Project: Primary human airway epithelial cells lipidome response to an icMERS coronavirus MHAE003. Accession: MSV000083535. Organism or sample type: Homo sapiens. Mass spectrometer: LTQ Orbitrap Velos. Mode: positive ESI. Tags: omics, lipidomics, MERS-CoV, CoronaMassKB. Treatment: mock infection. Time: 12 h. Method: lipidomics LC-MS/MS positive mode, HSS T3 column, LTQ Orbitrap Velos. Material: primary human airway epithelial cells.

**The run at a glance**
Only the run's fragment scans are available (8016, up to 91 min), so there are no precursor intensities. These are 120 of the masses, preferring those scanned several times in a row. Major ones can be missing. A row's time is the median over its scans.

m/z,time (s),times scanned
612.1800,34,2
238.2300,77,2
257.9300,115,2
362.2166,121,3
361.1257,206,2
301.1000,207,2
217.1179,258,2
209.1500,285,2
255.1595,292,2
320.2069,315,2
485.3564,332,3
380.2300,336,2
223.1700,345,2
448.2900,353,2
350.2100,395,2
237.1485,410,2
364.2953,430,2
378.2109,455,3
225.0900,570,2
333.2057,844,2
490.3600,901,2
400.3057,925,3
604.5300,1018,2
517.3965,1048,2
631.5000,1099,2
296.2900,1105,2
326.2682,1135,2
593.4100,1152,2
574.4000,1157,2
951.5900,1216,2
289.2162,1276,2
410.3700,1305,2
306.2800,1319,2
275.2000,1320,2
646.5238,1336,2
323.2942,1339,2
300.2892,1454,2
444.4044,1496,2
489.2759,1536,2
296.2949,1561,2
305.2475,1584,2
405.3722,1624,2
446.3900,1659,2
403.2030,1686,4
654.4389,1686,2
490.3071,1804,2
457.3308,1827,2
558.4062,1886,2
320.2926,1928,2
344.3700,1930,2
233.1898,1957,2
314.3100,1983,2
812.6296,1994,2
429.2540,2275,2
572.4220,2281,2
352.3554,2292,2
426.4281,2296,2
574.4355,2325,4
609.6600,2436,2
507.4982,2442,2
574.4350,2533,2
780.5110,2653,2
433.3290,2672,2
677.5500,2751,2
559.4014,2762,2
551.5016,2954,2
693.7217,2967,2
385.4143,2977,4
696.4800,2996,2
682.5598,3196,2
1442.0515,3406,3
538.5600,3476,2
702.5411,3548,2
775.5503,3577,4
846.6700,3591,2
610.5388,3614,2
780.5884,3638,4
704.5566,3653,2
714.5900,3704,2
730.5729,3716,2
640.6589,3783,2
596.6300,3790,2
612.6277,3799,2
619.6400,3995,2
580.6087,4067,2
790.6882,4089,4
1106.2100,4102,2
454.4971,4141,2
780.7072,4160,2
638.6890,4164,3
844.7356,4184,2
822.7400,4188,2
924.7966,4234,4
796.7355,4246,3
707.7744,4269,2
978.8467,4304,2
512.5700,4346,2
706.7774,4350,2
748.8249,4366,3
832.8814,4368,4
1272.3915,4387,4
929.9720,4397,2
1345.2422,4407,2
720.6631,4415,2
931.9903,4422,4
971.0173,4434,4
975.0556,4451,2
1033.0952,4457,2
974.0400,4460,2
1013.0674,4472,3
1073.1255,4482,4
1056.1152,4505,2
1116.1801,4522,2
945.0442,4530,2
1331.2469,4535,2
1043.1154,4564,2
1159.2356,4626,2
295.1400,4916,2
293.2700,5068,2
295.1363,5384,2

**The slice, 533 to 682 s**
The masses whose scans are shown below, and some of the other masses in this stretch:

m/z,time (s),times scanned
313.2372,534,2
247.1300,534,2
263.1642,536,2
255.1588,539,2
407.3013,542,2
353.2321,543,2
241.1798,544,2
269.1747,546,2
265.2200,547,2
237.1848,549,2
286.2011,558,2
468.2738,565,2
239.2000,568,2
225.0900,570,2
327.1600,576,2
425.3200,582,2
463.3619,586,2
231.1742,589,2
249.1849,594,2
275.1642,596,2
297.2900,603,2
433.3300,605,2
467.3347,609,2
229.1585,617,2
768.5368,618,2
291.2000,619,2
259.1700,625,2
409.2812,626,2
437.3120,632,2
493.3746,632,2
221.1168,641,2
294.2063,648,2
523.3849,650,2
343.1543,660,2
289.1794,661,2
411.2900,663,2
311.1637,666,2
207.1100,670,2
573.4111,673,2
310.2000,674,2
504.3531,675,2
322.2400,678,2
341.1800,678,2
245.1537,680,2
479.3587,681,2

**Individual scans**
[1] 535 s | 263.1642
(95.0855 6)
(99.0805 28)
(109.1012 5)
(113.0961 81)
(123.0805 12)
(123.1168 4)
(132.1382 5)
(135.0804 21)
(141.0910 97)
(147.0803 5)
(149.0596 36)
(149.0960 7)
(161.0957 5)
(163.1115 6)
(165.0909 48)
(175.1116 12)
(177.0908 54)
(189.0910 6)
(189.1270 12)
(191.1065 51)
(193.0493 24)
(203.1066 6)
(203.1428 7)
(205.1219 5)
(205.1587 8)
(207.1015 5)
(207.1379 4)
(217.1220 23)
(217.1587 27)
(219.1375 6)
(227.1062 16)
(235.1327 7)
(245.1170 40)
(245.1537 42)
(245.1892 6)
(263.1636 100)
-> C16H23O3+; most likely C16H22O3 as [M+H]+. No structure assigned. Confidence 0.95.
Assigned peaks: 95.0855 = C7H11+ | 99.0805 = C6H11O+ | 109.1012 = C8H13+ | 113.0961 = C7H13O+ | 123.0805 = C8H11O+ | 123.1168 = C9H15+ | 135.0804 = C9H11O+ | 141.0910 = C8H13O2+ | 147.0803 = C10H11O+ | 149.0596 = C9H9O2+ | 149.0960 = C10H13O+ | 161.0957 = C11H13O+ | 163.1115 = C11H15O+ | 165.0909 = C10H13O2+ (loss of C6H10O) | 175.1116 = C12H15O+ (loss of C4H8O2) | 177.0908 = C11H13O2+ (loss of C5H10O) | 189.0910 = C12H13O2+ (loss of C4H10O) | 189.1270 = C13H17O+ (loss of C3H6O2) | 191.1065 = C12H15O2+ (loss of C4H8O) | 203.1066 = C13H15O2+ (loss of C3H8O) | 203.1428 = C14H19O+ (loss of C2H4O2) | 205.1219 = C13H17O2+ (loss of C3H6O) | 205.1587 = C14H21O+ (loss of C2H2O2) | 207.1015 = C12H15O3+ (loss of C4H8) | 207.1379 = C13H19O2+ (loss of C3H4O) | 217.1220 = C14H17O2+ (loss of C2H6O) | 217.1587 = C15H21O+ (loss of CH2O2) | 219.1375 = C14H19O2+ (loss of C2H4O) | 235.1327 = C14H19O3+ (loss of C2H4) | 245.1537 = C16H21O2+ (loss of H2O) | 263.1636 = C16H23O3+ (precursor)

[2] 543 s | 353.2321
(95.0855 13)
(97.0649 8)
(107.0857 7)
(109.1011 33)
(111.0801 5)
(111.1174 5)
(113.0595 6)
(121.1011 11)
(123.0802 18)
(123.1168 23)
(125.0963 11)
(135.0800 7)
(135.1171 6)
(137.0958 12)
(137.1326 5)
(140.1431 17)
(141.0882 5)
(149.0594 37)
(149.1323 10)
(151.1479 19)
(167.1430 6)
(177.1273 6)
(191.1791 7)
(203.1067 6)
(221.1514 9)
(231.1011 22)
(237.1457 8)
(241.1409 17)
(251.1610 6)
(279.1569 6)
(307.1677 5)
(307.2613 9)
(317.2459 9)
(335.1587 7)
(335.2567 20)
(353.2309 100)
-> The ion is C20H33O5+. Confidence 0.97.
Assigned peaks: 95.0855 = C7H11+ | 97.0649 = C6H9O+ | 107.0857 = C8H11+ | 109.1011 = C8H13+ | 111.0801 = C7H11O+ | 111.1174 = C8H15+ | 113.0595 = C6H9O2+ | 121.1011 = C9H13+ | 123.0802 = C8H11O+ | 123.1168 = C9H15+ | 125.0963 = C8H13O+ | 135.0800 = C9H11O+ | 135.1171 = C10H15+ | 137.0958 = C9H13O+ | 137.1326 = C10H17+ | 149.0594 = C9H9O2+ | 149.1323 = C11H17+ | 151.1479 = C11H19+ | 167.1430 = C11H19O+ | 177.1273 = C12H17O+ | 191.1791 = C14H23+ | 353.2309 = C20H33O5+ (precursor)

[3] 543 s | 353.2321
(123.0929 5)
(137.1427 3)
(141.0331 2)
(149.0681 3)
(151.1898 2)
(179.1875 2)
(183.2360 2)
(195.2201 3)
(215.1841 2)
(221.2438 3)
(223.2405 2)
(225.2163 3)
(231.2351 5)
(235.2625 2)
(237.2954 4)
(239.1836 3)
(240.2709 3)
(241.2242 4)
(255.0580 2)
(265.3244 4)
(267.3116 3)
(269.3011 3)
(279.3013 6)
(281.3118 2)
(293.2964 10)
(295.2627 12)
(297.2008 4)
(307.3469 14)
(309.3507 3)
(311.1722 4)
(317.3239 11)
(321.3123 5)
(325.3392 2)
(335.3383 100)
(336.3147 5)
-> The ion is C20H33O5+. A better scan would help confirm this. Some main peaks are unassigned, so the spectrum may be mixed.

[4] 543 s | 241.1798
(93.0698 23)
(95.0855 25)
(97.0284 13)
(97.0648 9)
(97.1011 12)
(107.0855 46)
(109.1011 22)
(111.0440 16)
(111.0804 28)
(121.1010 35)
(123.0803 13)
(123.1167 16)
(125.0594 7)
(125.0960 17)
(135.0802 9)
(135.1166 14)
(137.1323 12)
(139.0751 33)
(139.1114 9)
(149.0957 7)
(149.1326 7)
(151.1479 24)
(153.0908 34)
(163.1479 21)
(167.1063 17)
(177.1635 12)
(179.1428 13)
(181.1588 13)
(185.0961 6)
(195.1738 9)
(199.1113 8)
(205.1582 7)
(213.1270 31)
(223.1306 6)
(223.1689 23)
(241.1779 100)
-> The ion is C14H25O3+. Confidence 1.00.
Assigned peaks: 93.0698 = C7H9+ | 95.0855 = C7H11+ | 97.0284 = C5H5O2+ | 97.0648 = C6H9O+ | 97.1011 = C7H13+ | 107.0855 = C8H11+ | 109.1011 = C8H13+ | 111.0440 = C6H7O2+ | 111.0804 = C7H11O+ | 121.1010 = C9H13+ | 123.0803 = C8H11O+ | 123.1167 = C9H15+ | 125.0594 = C7H9O2+ | 125.0960 = C8H13O+ | 135.1166 = C10H15+ | 137.1323 = C10H17+ | 139.0751 = C8H11O2+ | 139.1114 = C9H15O+ | 149.1326 = C11H17+ (loss of C3H8O3) | 151.1479 = C11H19+ (loss of C3H6O3) | 153.0908 = C9H13O2+ (loss of C5H12O) | 163.1479 = C12H19+ (loss of C2H6O3) | 167.1063 = C10H15O2+ (loss of C4H10O) | 177.1635 = C13H21+ (loss of CH2O2 + H2O) | 179.1428 = C12H19O+ (loss of C2H6O2) | 181.1588 = C12H21O+ (loss of C2H4O2) | 195.1738 = C13H23O+ (loss of CH2O2) | 205.1582 = C14H21O+ (loss of 2 H2O) | 223.1689 = C14H23O2+ (loss of H2O) | 241.1779 = C14H25O3+ (precursor)

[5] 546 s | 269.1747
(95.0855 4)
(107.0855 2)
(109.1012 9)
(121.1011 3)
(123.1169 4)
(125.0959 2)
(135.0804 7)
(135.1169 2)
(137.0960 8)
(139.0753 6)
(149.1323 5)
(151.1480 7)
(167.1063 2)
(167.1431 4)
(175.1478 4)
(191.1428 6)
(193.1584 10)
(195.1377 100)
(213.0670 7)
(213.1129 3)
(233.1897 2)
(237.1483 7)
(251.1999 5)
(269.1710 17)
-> C15H25O4+; most likely C15H24O4 as [M+H]+. No structure assigned. Confidence 0.90.
Assigned peaks: 109.1012 = C8H13+ | 135.0804 = C9H11O+ | 137.0960 = C9H13O+ | 139.0753 = C8H11O2+ | 149.1323 = C11H17+ | 151.1480 = C11H19+ | 175.1478 = C13H19+ (loss of C2H6O4) | 191.1428 = C13H19O+ (loss of C2H6O3) | 193.1584 = C13H21O+ (loss of C2H4O3) | 195.1377 = C12H19O2+ (loss of C3H6O2) | 237.1483 = C14H21O3+ (loss of CH4O)

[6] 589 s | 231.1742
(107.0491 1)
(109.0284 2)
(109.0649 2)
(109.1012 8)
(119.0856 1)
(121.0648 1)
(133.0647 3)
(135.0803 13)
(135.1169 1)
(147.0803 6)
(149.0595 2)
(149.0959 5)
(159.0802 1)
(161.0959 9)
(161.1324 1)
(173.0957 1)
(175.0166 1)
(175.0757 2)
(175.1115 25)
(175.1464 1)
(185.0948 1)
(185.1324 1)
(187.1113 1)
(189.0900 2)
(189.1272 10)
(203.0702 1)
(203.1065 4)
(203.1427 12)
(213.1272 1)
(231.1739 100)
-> The ion is C16H23O+. Confidence 0.99.
Assigned peaks: 107.0491 = C7H7O+ | 109.0649 = C7H9O+ | 109.1012 = C8H13+ | 133.0647 = C9H9O+ (loss of C7H14) | 135.0803 = C9H11O+ (loss of C7H12) | 147.0803 = C10H11O+ (loss of C6H12) | 149.0959 = C10H13O+ (loss of C6H10) | 161.0959 = C11H13O+ (loss of C5H10) | 175.1115 = C12H15O+ (loss of C4H8) | 189.1272 = C13H17O+ (loss of C3H6) | 203.1427 = C14H19O+ (loss of C2H4) | 231.1739 = C16H23O+ (precursor)

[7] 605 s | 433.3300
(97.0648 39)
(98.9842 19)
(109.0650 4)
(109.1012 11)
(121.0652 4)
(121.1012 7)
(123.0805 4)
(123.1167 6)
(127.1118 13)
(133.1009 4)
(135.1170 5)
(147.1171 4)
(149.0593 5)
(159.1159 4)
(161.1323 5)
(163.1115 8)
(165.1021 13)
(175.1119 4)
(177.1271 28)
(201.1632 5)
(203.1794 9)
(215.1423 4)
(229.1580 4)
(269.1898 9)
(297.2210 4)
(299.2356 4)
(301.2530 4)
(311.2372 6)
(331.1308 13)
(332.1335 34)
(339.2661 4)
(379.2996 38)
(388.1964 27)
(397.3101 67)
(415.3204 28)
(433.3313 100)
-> C27H45O4+; most likely C27H44O4 as [M+H]+. No structure assigned. Confidence 0.96. Class: Steroids and steroid derivatives.
Assigned peaks: 97.0648 = C6H9O+ | 109.0650 = C7H9O+ | 109.1012 = C8H13+ | 121.0652 = C8H9O+ | 121.1012 = C9H13+ | 123.0805 = C8H11O+ | 123.1167 = C9H15+ | 127.1118 = C8H15O+ | 133.1009 = C10H13+ | 135.1170 = C10H15+ | 147.1171 = C11H15+ | 149.0593 = C9H9O2+ | 159.1159 = C12H15+ | 161.1323 = C12H17+ | 163.1115 = C11H15O+ | 175.1119 = C12H15O+ | 177.1271 = C12H17O+ | 201.1632 = C15H21+ | 203.1794 = C15H23+ | 215.1423 = C15H19O+ | 229.1580 = C16H21O+ | 299.2356 = C21H31O+ | 301.2530 = C21H33O+ | 339.2661 = C24H35O+ | 379.2996 = C27H39O+ (loss of 3 H2O) | 397.3101 = C27H41O2+ (loss of 2 H2O) | 415.3204 = C27H43O3+ (loss of H2O) | 433.3313 = C27H45O4+ (precursor)
Structure candidates for C27H44O4 [M+H]+, most likely first: CC(CCC(O)C(C)(C)O)C1CCC2C3C(O)CC4=CC(=O)CCC4(C)C3CCC12C (in silico) 7% | CC(CCC(O)C(C)(C)O)C1CCC2C3CC(O)C4=CC(=O)CCC4(C)C3CCC12C 3% | not listed 90%

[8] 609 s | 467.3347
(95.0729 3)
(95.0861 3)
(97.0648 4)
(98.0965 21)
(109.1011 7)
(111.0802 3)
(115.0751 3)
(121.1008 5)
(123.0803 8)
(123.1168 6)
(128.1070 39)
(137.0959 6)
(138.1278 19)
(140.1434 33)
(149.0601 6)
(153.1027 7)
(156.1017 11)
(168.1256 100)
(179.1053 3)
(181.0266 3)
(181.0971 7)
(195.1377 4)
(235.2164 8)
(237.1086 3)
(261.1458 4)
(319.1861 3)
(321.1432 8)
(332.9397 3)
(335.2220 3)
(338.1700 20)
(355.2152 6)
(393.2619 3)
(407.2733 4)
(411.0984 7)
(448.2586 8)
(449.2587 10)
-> Low-mass fragments fit 153.1027 C8H13N2O+, 140.1434 C9H18N+, 138.1278 C9H16N+, 123.1168 C9H15+, 109.1011 C8H13+, 98.0965 C6H12N+. No formula scored well. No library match.

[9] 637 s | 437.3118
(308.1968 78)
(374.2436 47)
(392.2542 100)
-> Best ion formula, uncertain: C23H41N4O4+. Confidence 0.54.
Assigned peaks: 308.1968 = C16H26N3O3+ | 374.2436 = C21H32N3O3+ | 392.2542 = C21H34N3O4+ (loss of C2H7N)

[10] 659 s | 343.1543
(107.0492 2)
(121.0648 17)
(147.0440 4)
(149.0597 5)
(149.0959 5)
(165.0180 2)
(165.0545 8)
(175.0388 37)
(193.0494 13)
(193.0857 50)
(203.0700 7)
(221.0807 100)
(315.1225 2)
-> C20H23O5+; most likely C20H22O5 as [M+H]+. No structure assigned. Confidence 0.96.
Assigned peaks: 121.0648 = C8H9O+ | 147.0440 = C9H7O2+ | 149.0597 = C9H9O2+ | 149.0959 = C10H13O+ | 165.0545 = C9H9O3+ | 175.0388 = C10H7O3+ | 193.0494 = C10H9O4+ | 193.0857 = C11H13O3+ | 203.0700 = C12H11O3+ | 221.0807 = C12H13O4+

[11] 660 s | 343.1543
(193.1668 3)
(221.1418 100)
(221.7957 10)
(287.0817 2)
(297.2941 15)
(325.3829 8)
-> The ion is C20H23O5+. A better scan would help confirm this. Some main peaks are unassigned, so the spectrum may be mixed.

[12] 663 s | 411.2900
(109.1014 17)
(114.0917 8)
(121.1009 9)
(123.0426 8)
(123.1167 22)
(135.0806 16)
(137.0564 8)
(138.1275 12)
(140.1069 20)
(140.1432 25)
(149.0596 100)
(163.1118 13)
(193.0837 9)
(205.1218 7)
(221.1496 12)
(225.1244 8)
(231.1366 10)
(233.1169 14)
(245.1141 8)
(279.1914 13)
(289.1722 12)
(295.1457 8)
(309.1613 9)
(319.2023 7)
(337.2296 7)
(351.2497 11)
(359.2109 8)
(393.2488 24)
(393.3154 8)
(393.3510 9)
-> Low-mass fragments fit 140.1432 C9H18N+, 138.1275 C9H16N+, 123.1167 C9H15+, 121.1009 C9H13+, 114.0917 C6H12NO+, 109.1014 C8H13+. No formula scored well. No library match.

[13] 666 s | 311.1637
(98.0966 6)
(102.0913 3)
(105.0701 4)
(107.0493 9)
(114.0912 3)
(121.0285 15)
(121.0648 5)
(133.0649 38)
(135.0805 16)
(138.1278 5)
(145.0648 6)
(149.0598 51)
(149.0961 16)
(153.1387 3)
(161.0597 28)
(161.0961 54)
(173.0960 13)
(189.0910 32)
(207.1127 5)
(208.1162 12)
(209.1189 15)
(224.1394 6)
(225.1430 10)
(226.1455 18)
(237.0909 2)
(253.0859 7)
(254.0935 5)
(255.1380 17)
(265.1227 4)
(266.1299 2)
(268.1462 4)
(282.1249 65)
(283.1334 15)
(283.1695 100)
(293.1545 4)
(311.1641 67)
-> The ion is C20H23O3+. Confidence 1.00.
Assigned peaks: 105.0701 = C8H9+ | 107.0493 = C7H7O+ | 121.0285 = C7H5O2+ | 121.0648 = C8H9O+ | 133.0649 = C9H9O+ | 135.0805 = C9H11O+ | 145.0648 = C10H9O+ | 149.0598 = C9H9O2+ | 149.0961 = C10H13O+ | 161.0597 = C10H9O2+ | 161.0961 = C11H13O+ | 173.0960 = C12H13O+ | 189.0910 = C12H13O2+ | 253.0859 = C16H13O3+ (loss of C4H10) | 255.1380 = C17H19O2+ (loss of C3H4O) | 265.1227 = C18H17O2+ (loss of C2H6O) | 282.1249 = C18H18O3+• | 283.1334 = C18H19O3+ (loss of C2H4) | 283.1695 = C19H23O2+ (loss of CO) | 293.1545 = C20H21O2+ (loss of H2O) | 311.1641 = C20H23O3+ (precursor)

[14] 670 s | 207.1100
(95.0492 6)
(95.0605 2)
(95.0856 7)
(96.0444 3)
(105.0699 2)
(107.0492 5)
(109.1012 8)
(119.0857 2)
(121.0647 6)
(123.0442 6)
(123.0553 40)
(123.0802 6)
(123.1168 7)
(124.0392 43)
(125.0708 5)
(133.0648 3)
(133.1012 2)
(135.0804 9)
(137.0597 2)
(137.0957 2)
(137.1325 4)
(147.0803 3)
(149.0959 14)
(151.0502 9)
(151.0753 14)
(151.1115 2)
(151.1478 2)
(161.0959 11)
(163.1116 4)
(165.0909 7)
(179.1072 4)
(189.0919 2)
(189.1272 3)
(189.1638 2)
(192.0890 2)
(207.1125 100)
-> C11H15N2O2+; most likely C11H14N2O2 as [M+H]+. No structure assigned. Confidence 0.84.
Assigned peaks: 95.0492 = C6H7O+ | 95.0605 = C5H7N2+ | 95.0856 = C7H11+ | 96.0444 = C5H6NO+ | 105.0699 = C8H9+ | 107.0492 = C7H7O+ | 109.1012 = C8H13+ (loss of C3H2N2O2) | 119.0857 = C9H11+ (loss of C2H4N2O2) | 121.0647 = C8H9O+ (loss of C3H6N2O) | 123.0442 = C7H7O2+ (loss of C4H8N2) | 123.0553 = C6H7N2O+ (loss of C5H8O) | 123.0802 = C8H11O+ (loss of C3H4N2O) | 123.1168 = C9H15+ (loss of C2N2O2) | 124.0392 = C6H6NO2+ (loss of C5H9N) | 125.0708 = C6H9N2O+ (loss of C5H6O) | 133.0648 = C9H9O+ (loss of C2H6N2O) | 133.1012 = C10H13+ (loss of CH2N2O2) | 135.0804 = C9H11O+ (loss of C2H4N2O) | 137.0597 = C8H9O2+ (loss of C3H6N2) | 137.0957 = C9H13O+ (loss of C2H2N2O) | 147.0803 = C10H11O+ (loss of CH4N2O) | 149.0959 = C10H13O+ (loss of CH2N2O) | 151.0502 = C7H7N2O2+ (loss of C4H8) | 151.0753 = C9H11O2+ (loss of C2H4N2) | 151.1115 = C10H15O+ (loss of CN2O) | 165.0909 = C10H13O2+ (loss of CH2N2) | 207.1125 = C11H15N2O2+ (precursor)

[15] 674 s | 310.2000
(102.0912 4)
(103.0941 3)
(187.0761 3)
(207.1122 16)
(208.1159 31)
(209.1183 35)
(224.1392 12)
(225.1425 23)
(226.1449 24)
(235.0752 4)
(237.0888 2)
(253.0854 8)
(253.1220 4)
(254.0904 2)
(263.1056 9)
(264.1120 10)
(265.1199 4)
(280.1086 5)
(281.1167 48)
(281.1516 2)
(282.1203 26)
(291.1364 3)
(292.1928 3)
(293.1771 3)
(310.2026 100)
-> Best ion formula, uncertain: C17H28NO4+. A better scan would help confirm this.

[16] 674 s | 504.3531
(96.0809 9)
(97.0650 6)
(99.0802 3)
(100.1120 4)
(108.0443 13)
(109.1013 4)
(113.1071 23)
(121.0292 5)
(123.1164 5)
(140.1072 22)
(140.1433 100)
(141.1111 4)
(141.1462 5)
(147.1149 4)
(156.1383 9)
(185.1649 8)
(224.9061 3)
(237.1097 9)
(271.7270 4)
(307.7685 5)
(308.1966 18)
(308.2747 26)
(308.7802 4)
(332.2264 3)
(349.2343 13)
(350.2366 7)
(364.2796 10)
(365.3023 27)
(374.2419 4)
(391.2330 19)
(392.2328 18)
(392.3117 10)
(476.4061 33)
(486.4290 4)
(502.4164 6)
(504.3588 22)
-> Low-mass fragments fit 140.1433 C9H18N+, 113.1071 C6H13N2+, 96.0809 C6H10N+. No formula scored well. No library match.

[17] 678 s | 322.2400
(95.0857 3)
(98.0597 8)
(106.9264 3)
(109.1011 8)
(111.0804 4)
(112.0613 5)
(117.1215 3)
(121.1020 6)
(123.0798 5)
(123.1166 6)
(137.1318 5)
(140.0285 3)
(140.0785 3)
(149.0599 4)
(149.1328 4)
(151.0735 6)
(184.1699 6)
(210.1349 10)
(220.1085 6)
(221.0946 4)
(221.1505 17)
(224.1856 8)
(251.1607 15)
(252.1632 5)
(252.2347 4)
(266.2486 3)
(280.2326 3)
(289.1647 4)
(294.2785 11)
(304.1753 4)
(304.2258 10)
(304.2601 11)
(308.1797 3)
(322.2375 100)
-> Low-mass fragments fit 149.1328 C11H17+, 121.1020 C9H13+, 109.1011 C8H13+, 95.0857 C7H11+. No formula scored well. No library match.

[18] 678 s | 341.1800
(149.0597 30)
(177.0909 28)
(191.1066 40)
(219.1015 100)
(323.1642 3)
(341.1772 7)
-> Formula candidates: C15H25N4O5+ 0.10. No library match.

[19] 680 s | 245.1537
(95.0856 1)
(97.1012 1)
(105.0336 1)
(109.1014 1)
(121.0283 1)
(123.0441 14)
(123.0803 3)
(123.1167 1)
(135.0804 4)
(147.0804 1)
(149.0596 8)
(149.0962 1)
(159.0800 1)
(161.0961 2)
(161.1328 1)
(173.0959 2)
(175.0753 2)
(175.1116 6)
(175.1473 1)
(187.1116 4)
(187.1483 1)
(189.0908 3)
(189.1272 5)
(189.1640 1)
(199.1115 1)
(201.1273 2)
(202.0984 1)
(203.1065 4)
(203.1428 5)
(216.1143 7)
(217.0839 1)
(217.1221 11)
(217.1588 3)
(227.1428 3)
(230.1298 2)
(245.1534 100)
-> The ion is C16H21O2+. Confidence 0.93.
Assigned peaks: 95.0856 = C7H11+ | 97.1012 = C7H13+ | 105.0336 = C7H5O+ | 109.1014 = C8H13+ | 121.0283 = C7H5O2+ | 123.0441 = C7H7O2+ | 123.0803 = C8H11O+ | 123.1167 = C9H15+ | 135.0804 = C9H11O+ | 147.0804 = C10H11O+ (loss of C6H10O) | 149.0596 = C9H9O2+ (loss of C7H12) | 149.0962 = C10H13O+ (loss of C6H8O) | 159.0800 = C11H11O+ (loss of C5H10O) | 161.0961 = C11H13O+ (loss of C5H8O) | 161.1328 = C12H17+ (loss of C4H4O2) | 173.0959 = C12H13O+ (loss of C4H8O) | 175.0753 = C11H11O2+ (loss of C5H10) | 175.1116 = C12H15O+ (loss of C4H6O) | 175.1473 = C13H19+ (loss of C3H2O2) | 187.1116 = C13H15O+ (loss of C3H6O) | 189.0908 = C12H13O2+ (loss of C4H8) | 189.1272 = C13H17O+ (loss of C3H4O) | 189.1640 = C14H21+ (loss of C2O2) | 199.1115 = C14H15O+ (loss of C2H6O) | 201.1273 = C14H17O+ (loss of C2H4O) | 203.1065 = C13H15O2+ (loss of C3H6) | 203.1428 = C14H19O+ (loss of C2H2O) | 216.1143 = C14H16O2+• | 217.1221 = C14H17O2+ (loss of C2H4) | 217.1588 = C15H21O+ (loss of CO) | 227.1428 = C16H19O+ (loss of H2O) | 230.1298 = C15H18O2+• | 245.1534 = C16H21O2+ (precursor)

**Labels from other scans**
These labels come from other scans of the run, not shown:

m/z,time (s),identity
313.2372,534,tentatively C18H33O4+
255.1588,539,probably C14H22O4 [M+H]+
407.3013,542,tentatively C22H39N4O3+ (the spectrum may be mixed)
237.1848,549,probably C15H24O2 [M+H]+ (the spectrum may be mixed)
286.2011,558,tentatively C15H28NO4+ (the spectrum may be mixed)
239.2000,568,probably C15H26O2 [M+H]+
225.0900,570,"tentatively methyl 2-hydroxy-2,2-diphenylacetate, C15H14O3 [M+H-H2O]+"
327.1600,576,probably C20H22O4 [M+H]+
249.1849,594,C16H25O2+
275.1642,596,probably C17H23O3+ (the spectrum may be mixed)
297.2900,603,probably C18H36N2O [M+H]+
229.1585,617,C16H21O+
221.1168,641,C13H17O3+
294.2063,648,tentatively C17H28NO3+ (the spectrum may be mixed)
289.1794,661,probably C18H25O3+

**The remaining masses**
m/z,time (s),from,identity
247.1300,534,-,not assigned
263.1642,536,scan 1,probably C16H22O3 [M+H]+
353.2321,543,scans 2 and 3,C20H33O5+
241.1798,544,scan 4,C14H25O3+
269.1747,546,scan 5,probably C15H24O4 [M+H]+
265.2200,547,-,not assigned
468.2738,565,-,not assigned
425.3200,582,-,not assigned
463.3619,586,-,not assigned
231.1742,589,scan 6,C16H23O+
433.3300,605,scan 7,probably C27H44O4 [M+H]+
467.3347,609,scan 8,not assigned
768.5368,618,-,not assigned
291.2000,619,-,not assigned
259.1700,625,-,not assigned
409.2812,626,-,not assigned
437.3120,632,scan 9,tentatively C23H41N4O4+
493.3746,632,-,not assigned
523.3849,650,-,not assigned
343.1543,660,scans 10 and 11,probably C20H22O5 [M+H]+
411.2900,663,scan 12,not assigned
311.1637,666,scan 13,C20H23O3+
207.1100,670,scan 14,probably C11H14N2O2 [M+H]+
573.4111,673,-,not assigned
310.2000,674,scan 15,tentatively C17H28NO4+
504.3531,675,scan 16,not assigned
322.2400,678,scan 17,not assigned
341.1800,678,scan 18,not assigned
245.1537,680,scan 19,C16H21O2+
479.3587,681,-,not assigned